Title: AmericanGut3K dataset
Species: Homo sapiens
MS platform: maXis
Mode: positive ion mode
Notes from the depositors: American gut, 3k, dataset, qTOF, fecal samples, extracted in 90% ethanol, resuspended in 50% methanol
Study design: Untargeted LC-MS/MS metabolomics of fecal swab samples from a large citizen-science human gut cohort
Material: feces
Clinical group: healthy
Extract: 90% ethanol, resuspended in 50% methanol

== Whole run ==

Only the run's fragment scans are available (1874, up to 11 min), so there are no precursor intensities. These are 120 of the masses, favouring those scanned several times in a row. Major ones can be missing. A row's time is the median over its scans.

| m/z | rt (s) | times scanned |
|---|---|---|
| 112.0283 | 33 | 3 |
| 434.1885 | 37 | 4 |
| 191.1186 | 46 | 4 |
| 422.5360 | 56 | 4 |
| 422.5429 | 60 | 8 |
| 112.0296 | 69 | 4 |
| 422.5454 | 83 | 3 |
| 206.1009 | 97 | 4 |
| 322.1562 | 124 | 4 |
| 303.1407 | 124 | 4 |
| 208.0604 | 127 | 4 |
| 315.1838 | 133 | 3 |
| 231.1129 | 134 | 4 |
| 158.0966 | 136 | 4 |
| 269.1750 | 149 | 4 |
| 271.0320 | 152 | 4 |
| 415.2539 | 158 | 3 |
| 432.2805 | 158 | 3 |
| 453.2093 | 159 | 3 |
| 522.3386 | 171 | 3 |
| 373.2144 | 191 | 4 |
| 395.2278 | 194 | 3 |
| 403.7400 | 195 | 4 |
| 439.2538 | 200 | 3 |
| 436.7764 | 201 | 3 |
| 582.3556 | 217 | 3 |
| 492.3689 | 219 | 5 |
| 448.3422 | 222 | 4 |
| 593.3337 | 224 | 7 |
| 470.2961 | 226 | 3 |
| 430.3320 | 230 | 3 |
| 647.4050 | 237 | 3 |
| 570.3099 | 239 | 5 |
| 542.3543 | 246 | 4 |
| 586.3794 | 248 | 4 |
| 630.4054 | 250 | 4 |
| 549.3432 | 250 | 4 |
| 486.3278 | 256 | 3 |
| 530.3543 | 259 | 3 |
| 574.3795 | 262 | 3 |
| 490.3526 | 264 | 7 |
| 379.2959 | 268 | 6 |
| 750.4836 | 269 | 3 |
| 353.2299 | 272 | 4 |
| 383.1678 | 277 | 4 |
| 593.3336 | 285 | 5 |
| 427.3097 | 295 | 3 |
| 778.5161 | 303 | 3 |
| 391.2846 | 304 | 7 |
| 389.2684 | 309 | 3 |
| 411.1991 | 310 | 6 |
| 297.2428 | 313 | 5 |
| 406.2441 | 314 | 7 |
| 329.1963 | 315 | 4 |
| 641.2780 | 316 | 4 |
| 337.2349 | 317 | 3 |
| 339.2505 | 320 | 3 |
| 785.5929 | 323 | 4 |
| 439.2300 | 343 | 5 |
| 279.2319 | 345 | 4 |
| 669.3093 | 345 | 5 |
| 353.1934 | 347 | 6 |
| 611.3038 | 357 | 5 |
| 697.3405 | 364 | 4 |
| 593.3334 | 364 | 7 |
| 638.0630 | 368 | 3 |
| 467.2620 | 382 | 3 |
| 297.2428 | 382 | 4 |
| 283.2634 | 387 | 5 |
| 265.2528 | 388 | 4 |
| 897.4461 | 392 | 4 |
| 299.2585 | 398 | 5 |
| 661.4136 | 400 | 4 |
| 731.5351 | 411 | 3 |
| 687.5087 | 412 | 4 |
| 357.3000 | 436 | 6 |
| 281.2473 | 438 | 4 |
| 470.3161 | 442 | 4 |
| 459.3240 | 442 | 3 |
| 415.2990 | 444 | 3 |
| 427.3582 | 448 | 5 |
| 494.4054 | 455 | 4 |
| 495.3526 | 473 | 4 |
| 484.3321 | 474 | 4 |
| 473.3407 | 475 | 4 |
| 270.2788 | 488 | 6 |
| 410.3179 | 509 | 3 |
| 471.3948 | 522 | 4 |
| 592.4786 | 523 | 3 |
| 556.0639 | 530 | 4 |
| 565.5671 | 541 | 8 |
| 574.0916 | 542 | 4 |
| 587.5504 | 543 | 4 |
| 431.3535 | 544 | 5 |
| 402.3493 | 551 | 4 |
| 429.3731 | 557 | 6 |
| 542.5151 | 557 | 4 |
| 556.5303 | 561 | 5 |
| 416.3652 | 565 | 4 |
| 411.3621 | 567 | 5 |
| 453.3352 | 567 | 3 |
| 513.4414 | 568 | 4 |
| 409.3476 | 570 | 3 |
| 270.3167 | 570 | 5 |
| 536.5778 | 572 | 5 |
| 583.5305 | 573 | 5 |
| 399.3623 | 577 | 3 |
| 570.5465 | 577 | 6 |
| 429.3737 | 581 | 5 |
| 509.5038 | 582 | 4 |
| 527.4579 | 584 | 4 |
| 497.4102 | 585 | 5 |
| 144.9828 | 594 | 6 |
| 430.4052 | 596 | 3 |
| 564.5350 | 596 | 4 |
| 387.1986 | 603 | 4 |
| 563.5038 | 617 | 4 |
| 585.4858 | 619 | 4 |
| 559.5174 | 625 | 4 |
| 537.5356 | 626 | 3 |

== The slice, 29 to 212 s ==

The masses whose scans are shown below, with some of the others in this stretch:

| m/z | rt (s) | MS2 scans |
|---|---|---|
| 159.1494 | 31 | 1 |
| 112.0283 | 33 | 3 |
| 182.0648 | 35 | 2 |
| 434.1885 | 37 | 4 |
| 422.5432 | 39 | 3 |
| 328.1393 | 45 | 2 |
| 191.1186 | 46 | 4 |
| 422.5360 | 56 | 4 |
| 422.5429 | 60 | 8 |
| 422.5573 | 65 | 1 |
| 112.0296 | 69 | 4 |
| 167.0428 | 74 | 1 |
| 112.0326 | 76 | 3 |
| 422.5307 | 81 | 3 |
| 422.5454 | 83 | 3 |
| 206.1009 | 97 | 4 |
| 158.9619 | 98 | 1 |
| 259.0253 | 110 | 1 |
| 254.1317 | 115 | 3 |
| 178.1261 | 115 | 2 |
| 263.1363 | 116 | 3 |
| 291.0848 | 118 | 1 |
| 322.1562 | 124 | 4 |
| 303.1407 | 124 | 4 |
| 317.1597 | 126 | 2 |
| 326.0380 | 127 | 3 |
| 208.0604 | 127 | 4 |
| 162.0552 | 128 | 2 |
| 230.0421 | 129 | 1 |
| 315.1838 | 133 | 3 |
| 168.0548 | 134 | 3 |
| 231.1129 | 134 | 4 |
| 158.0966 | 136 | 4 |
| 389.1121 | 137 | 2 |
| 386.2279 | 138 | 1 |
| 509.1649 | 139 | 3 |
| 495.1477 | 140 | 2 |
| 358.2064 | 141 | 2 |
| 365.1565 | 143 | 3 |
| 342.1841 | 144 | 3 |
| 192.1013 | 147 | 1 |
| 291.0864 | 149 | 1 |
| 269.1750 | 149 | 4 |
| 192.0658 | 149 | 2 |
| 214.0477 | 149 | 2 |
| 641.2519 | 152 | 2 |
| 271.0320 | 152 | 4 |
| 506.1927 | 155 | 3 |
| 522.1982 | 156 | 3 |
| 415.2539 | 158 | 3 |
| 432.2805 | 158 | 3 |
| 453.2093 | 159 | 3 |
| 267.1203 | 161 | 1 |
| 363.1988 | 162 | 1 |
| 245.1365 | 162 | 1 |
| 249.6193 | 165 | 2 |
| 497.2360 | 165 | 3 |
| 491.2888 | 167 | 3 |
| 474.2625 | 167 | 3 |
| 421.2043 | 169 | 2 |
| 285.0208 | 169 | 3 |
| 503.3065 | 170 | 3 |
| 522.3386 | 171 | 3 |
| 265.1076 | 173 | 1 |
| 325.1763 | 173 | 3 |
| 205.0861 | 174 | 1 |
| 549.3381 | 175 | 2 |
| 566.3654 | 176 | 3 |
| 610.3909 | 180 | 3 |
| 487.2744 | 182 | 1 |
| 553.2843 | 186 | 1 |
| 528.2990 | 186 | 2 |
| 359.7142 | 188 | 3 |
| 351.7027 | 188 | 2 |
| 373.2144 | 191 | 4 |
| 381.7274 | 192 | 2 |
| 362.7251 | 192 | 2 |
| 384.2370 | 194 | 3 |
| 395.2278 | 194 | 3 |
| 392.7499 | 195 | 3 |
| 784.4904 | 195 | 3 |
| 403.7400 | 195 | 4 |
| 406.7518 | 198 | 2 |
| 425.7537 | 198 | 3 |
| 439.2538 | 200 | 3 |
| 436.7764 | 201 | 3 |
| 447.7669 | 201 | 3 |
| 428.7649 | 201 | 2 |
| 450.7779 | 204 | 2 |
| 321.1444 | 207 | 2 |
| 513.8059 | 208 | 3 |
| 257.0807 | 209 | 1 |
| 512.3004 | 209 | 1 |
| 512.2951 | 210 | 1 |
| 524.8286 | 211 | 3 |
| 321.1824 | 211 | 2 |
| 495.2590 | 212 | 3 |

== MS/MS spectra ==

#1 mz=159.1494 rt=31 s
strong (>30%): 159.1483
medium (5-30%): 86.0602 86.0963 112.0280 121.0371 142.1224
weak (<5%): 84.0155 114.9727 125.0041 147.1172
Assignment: Ion C8H19N2O+, likely [M+H]+ of C8H18N2O; structure open. A better scan would help confirm this.
Peak formulas, by exact mass: 86.0602 = C4H8NO+ (loss of C4H11N); 86.0963 = C5H12N+ (loss of C3H7NO); 142.1224 = C8H16NO+ (loss of NH3); 159.1483 = precursor
Structure candidates for C8H18N2O [M+H]+, most likely first: C3:0 Cadaverine, CCC(=O)NCCCCCN 11%; 4-amino-N-butylbutanamide, CCCCNC(=O)CCCN 3%; none of these 86%

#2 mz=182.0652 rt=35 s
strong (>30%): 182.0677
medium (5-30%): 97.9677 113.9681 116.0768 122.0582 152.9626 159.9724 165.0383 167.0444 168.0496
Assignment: Neutral losses: NH3 to 165.0383.

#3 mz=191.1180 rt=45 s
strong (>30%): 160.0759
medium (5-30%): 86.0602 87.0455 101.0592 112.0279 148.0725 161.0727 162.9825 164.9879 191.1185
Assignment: Ion C11H15N2O+, likely [M+H]+ of C11H14N2O; structure open. Likely class: Indoles and derivatives.
Peak formulas, by exact mass: 86.0602 = C4H8NO+ (loss of C7H7N); 160.0759 = C10H10NO+ (loss of CH5N); 191.1185 = precursor
Structure candidates for C11H14N2O [M+H]+, most likely first: alline, CN1CCC2(O)c3ccccc3NC12 36%; N-Methylserotonin, CNCCc1c[nH]c2ccc(O)cc12 7%; Norpsilocin, CNCCc1c[nH]c2cccc(O)c12 5%; none of these 52%

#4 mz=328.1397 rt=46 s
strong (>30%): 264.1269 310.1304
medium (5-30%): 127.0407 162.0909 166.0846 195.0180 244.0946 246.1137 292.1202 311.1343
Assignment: Ion formula probably C15H22NO7+.

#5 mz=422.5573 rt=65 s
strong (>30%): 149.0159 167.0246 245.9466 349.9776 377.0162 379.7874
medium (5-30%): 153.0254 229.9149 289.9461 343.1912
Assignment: Likely inorganic or metal-containing ion.

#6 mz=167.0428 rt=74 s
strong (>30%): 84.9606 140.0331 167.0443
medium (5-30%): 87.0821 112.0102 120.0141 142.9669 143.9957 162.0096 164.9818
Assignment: Neutral losses: HCN to 140.0331.

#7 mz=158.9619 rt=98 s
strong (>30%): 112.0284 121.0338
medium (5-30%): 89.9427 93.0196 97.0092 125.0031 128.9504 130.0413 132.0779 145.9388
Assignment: Likely salt cluster ion. A better scan would help confirm this.

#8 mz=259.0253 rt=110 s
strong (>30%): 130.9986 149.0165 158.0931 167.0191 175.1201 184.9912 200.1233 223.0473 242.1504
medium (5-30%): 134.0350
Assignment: Reads as iron adduct ion (FeC9H15O5+). A better scan would help confirm this.

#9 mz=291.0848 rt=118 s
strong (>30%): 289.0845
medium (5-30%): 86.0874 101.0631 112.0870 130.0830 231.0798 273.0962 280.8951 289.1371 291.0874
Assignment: Low-mass fragments fit 112.0870 C5H10N3+.

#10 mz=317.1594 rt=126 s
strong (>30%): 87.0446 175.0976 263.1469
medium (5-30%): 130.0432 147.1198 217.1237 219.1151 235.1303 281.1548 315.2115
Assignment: Ion formula probably C15H25O7+.
Peak formulas, by exact mass: 87.0446 = C4H7O2+; 175.0976 = C8H15O4+ (loss of C7H10O3)

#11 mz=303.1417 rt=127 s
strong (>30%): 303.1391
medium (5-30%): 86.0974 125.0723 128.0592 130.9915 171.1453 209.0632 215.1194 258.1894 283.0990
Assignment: Ion formula probably C17H20NO4+. What was isolated is the M+1 isotope of that ion.

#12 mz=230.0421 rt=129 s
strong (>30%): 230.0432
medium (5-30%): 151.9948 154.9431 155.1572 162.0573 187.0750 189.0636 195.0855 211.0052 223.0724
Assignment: Ion formula C10H9NNaO4+; adduct and structure open. Another ion of the same compound would help confirm this.

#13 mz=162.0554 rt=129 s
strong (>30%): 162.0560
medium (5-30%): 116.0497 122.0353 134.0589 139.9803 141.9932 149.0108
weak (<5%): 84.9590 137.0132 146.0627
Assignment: Ion formula C9H8NO2+; adduct and structure open. A better scan would help confirm this.

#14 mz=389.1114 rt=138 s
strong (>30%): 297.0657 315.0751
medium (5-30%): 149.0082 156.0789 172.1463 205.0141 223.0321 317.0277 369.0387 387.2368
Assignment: Ion formula probably C20H18N2NaO5+. Another ion of the same compound would help confirm this.
Peak formulas, by exact mass: 149.0082 = C5H4NNaO3+•; 156.0789 = C9H11NNa+; 223.0321 = C7H8N2NaO5+ (loss of C13H10); 315.0751 = C17H12N2NaO3+ (loss of C3H6O2)

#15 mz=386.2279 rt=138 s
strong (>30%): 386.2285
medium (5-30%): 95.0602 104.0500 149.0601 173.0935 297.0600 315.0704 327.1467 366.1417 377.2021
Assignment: Low-mass fragments fit 104.0500 C7H6N+, 95.0602 C5H7N2+.

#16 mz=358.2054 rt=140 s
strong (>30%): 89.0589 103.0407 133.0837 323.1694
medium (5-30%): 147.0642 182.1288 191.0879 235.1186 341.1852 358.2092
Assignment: Neutral losses: H2O + NH3 to 323.1694.

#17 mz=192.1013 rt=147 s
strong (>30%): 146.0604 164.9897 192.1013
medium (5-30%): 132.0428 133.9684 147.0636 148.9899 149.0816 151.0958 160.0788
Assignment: Ion formula C11H14NO2+; adduct and structure open. A better scan would help confirm this.

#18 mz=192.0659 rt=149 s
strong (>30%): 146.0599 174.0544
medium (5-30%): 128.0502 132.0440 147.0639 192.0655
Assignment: [M+H]+ of C10H9NO3, probably (2-oxo-2,3-dihydro-1H-indol-3-yl)acetic acid, O=C(O)CC1C(O)=Nc2ccccc21. Likely class: Indoles and derivatives.
Peak formulas, by exact mass: 128.0502 = C9H6N+ (loss of CH2O2 + H2O); 132.0440 = C8H6NO+ (piece *C1C(O)=Nc2ccccc21); 146.0599 = C9H8NO+ (loss of CH2O2); 174.0544 = C10H8NO2+ (loss of H2O); 192.0655 = precursor
Structure candidates for C10H9NO3 [M+H]+, most likely first: (2-oxo-2,3-dihydro-1H-indol-3-yl)acetic acid, O=C(O)CC1C(O)=Nc2ccccc21 78%; 4-hydroxy-1,2-dihydroquinoline-2-carboxylic acid, O=C(O)C1C=C(O)c2ccccc2N1 3%; none of these 19%

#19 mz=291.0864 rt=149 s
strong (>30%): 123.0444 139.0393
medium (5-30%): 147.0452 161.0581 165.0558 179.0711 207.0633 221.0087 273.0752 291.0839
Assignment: Low-mass fragments fit 139.0393 C7H7O3+, 123.0444 C7H7O2+.

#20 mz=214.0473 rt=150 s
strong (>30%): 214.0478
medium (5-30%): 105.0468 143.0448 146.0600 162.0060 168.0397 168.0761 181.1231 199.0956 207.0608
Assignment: Elutes with scan 18, and together they fit one molecule, C10H9NO3, as [M+H]+ there and [M+Na]+ here. The ion is then C10H9NNaO3+.

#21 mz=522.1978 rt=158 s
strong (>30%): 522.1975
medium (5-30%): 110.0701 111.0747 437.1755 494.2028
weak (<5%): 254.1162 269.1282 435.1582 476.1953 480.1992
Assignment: Neutral losses: CO to 494.2028.

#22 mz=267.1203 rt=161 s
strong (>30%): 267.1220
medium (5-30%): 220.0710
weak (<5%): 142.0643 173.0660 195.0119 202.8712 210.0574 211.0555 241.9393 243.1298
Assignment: Ion formula C12H20NaO5+; adduct and structure open. Another ion of the same compound would help confirm this.

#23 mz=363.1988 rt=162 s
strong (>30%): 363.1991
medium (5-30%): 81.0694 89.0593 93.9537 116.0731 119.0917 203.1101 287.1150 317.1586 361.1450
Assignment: Ion formula C15H32NaO8+; adduct and structure open. Another ion of the same compound would help confirm this.

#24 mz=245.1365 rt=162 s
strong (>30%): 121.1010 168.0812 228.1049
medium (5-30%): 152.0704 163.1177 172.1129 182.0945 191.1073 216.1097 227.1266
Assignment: Neutral losses: H2O to 227.1266. Low-mass fragments fit 121.1010 C9H13+.

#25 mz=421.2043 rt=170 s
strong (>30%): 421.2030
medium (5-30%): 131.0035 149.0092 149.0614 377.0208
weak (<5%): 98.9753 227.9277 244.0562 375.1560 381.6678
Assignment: Ion formula probably C17H34NaO10+. Another ion of the same compound would help confirm this.

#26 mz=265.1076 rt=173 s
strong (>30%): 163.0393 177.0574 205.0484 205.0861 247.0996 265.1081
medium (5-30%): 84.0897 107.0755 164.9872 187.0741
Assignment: Ion formula probably C14H17O5+.

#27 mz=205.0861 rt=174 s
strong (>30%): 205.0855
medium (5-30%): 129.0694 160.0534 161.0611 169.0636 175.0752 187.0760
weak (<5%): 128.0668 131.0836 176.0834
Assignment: Ion formula C12H13O3+; adduct and structure open.

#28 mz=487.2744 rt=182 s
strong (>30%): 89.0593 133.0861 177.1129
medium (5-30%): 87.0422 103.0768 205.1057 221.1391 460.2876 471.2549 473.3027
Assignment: Ion formula probably C21H43O12+.
Peak formulas, by exact mass: 89.0593 = C4H9O2+; 133.0861 = C6H13O3+; 177.1129 = C8H17O4+; 221.1391 = C10H21O5+
Structure candidates for C21H42O12 [M+H]+, most likely first: O=C(O)CCOCCOCCOCCOCCOCCOCCOCCOCCOCCO 14%; C1COCCOCOCCOCCOCCOCOCCOCCOCOCCOCCO1 4%; none of these 82%

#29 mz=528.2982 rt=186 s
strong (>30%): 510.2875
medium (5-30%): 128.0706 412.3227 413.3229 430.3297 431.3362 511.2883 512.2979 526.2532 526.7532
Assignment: Ion C27H46NO7S+, likely [M+H]+ of C27H45NO7S; structure open. Likely class: Steroids and steroid derivatives. A better scan would help confirm this.
Peak formulas, by exact mass: 128.0706 = C6H10NO2+; 510.2875 = C27H44NO6S+ (loss of H2O)

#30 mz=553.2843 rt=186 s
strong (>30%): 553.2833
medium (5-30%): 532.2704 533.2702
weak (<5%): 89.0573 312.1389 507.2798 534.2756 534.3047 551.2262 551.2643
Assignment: Ion formula probably C23H46NaO13+. Another ion of the same compound would help confirm this.

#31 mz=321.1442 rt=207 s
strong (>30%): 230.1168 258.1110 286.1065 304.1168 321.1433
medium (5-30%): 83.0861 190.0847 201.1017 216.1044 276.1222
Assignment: Ion formula probably C16H21N2O5+.

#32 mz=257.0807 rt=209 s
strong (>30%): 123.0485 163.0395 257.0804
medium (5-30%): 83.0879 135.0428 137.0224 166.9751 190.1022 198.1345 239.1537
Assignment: [M+H]+ of C15H12O4; probably Dihydrodaidzein, O=C1c2ccc(O)cc2OCC1c1ccc(O)cc1 or a near isomer.

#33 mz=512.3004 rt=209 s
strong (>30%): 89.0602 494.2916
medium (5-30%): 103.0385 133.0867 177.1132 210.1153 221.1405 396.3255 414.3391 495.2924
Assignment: Low-mass fragments fit 89.0602 C4H9O2+.

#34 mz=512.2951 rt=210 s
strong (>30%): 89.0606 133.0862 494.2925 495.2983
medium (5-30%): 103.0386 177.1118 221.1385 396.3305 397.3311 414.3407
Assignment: Low-mass fragments fit 133.0862 C6H13O3+, 103.0386 C4H7O3+.

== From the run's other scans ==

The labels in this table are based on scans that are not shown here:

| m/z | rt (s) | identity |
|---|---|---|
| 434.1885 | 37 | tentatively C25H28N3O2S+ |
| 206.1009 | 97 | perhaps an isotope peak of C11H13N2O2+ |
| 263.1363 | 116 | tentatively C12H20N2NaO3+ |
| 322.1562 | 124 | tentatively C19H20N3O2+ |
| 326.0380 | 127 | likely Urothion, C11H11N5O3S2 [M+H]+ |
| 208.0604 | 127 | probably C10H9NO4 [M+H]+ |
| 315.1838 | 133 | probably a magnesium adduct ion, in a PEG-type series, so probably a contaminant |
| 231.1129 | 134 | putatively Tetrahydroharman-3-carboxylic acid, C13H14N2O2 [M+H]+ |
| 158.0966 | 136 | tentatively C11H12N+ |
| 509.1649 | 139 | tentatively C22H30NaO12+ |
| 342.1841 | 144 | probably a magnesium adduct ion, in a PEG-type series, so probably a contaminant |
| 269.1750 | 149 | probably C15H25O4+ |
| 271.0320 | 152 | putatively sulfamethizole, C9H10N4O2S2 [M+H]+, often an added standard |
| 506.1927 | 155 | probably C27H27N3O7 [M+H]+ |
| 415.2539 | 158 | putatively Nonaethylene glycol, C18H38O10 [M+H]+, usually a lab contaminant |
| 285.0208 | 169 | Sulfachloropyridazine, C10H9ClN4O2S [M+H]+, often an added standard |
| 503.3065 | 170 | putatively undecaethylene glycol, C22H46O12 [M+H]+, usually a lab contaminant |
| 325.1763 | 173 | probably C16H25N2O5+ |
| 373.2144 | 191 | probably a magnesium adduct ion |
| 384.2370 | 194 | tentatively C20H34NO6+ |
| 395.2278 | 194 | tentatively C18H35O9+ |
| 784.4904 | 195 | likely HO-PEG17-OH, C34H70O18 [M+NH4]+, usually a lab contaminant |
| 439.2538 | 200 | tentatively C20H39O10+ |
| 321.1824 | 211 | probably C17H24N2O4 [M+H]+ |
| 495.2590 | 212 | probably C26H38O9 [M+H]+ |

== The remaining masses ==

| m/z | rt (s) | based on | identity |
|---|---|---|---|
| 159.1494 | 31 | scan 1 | probably C8H18N2O [M+H]+ |
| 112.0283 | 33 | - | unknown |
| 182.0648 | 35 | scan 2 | unknown |
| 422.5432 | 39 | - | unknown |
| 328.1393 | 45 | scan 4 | tentatively C15H22NO7+ |
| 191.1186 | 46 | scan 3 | probably C11H14N2O [M+H]+ |
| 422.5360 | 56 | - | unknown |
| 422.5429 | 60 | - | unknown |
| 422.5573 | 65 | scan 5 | probably an inorganic or metal-containing ion |
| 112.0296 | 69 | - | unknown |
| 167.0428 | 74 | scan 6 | unknown |
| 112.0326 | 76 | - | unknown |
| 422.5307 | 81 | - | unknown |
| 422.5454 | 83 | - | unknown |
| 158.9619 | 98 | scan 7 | probably a salt cluster ion |
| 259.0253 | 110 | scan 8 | probably an iron adduct ion |
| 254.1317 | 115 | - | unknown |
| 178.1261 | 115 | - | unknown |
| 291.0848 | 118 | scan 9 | unknown |
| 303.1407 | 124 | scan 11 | perhaps an isotope peak of C17H20NO4+ |
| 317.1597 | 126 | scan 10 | tentatively C15H25O7+ |
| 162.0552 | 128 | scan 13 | probably C9H8NO2+ |
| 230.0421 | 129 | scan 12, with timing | probably [M+Na]+ of the molecule that gives 208.0604 (C10H9NO4) |
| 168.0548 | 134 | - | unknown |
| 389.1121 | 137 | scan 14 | tentatively C20H18N2NaO5+ |
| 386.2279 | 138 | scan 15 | unknown |
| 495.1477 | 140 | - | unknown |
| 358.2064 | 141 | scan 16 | unknown |
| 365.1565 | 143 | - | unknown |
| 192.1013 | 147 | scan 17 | probably C11H14NO2+ |
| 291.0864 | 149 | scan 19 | unknown |
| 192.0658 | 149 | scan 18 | likely (2-oxo-2,3-dihydro-1H-indol-3-yl)acetic acid, C10H9NO3 [M+H]+ |
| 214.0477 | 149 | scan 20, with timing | probably [M+Na]+ of the molecule that gives 192.0658 (likely (2-oxo-2,3-dihydro-1H-indol-3-yl)acetic acid) |
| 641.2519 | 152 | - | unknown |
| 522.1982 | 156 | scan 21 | unknown |
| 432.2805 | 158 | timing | probably [M+NH4]+ of the molecule that gives 415.2539 (putatively Nonaethylene glycol), usually a lab contaminant |
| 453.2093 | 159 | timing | probably [M+K]+ of the molecule that gives 415.2539 (putatively Nonaethylene glycol), usually a lab contaminant |
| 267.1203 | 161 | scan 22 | probably C12H20NaO5+ |
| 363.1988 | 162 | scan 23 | probably C15H32NaO8+ |
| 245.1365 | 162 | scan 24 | unknown |
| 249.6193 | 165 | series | likely a PEG-type polymer or detergent, in a series 44.026 Da apart in neutral mass |
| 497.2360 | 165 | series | likely a PEG-type polymer or detergent, in a series 44.026 Da apart in neutral mass |
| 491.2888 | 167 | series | likely a PEG-type polymer or detergent, in a series 44.026 Da apart in neutral mass |
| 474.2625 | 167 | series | likely a PEG-type polymer or detergent, in a series 44.026 Da apart in neutral mass |
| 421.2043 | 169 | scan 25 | tentatively C17H34NaO10+ |
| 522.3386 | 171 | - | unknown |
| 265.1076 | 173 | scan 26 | tentatively C14H17O5+ |
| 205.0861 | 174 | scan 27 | probably C12H13O3+ |
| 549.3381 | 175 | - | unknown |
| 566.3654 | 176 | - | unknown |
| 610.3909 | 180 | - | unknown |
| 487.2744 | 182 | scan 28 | tentatively C21H43O12+ |
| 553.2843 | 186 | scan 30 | tentatively C23H46NaO13+ |
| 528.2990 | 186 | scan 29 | probably C27H45NO7S [M+H]+ |
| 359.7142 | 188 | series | likely a PEG-type polymer or detergent, in a series 44.026 Da apart in neutral mass |
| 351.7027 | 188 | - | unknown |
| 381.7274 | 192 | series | likely a PEG-type polymer or detergent, in a series 44.026 Da apart in neutral mass |
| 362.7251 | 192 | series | likely a PEG-type polymer or detergent, in a series 44.026 Da apart in neutral mass |
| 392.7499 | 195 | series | likely a PEG-type polymer or detergent, in a series 44.026 Da apart in neutral mass |
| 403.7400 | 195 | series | likely a PEG-type polymer or detergent, in a series 44.026 Da apart in neutral mass |
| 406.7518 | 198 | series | likely a PEG-type polymer or detergent, in a series 44.026 Da apart in neutral mass |
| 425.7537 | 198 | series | likely a PEG-type polymer or detergent, in a series 44.026 Da apart in neutral mass |
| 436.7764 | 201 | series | likely a PEG-type polymer or detergent, in a series 44.026 Da apart in neutral mass |
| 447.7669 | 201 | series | likely a PEG-type polymer or detergent, in a series 44.026 Da apart in neutral mass |
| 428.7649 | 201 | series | likely a PEG-type polymer or detergent, in a series 44.026 Da apart in neutral mass |
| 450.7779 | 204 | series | likely a PEG-type polymer or detergent, in a series 44.026 Da apart in neutral mass |
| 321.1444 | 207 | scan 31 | tentatively C16H21N2O5+ |
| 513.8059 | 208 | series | likely a PEG-type polymer or detergent, in a series 44.026 Da apart in neutral mass |
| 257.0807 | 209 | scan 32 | likely Dihydrodaidzein or an isomer, C15H12O4 [M+H]+ |
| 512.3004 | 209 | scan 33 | unknown |
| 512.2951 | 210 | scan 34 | unknown |
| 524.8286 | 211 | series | likely a PEG-type polymer or detergent, in a series 44.026 Da apart in neutral mass |

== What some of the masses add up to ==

- At 127 s, 2 masses probably come from one molecule, C10H9NO4: 208.0604 [M+H]+ and 230.0421 [M+Na]+.
- At 149 s, 2 masses probably come from one molecule, likely (2-oxo-2,3-dihydro-1H-indol-3-yl)acetic acid (C10H9NO3): 192.0658 [M+H]+ and 214.0477 [M+Na]+.
- At 158 s, 3 masses probably come from one molecule, putatively Nonaethylene glycol (C18H38O10), usually a lab contaminant: 415.2539 [M+H]+, 432.2805 [M+NH4]+ and 453.2093 [M+K]+.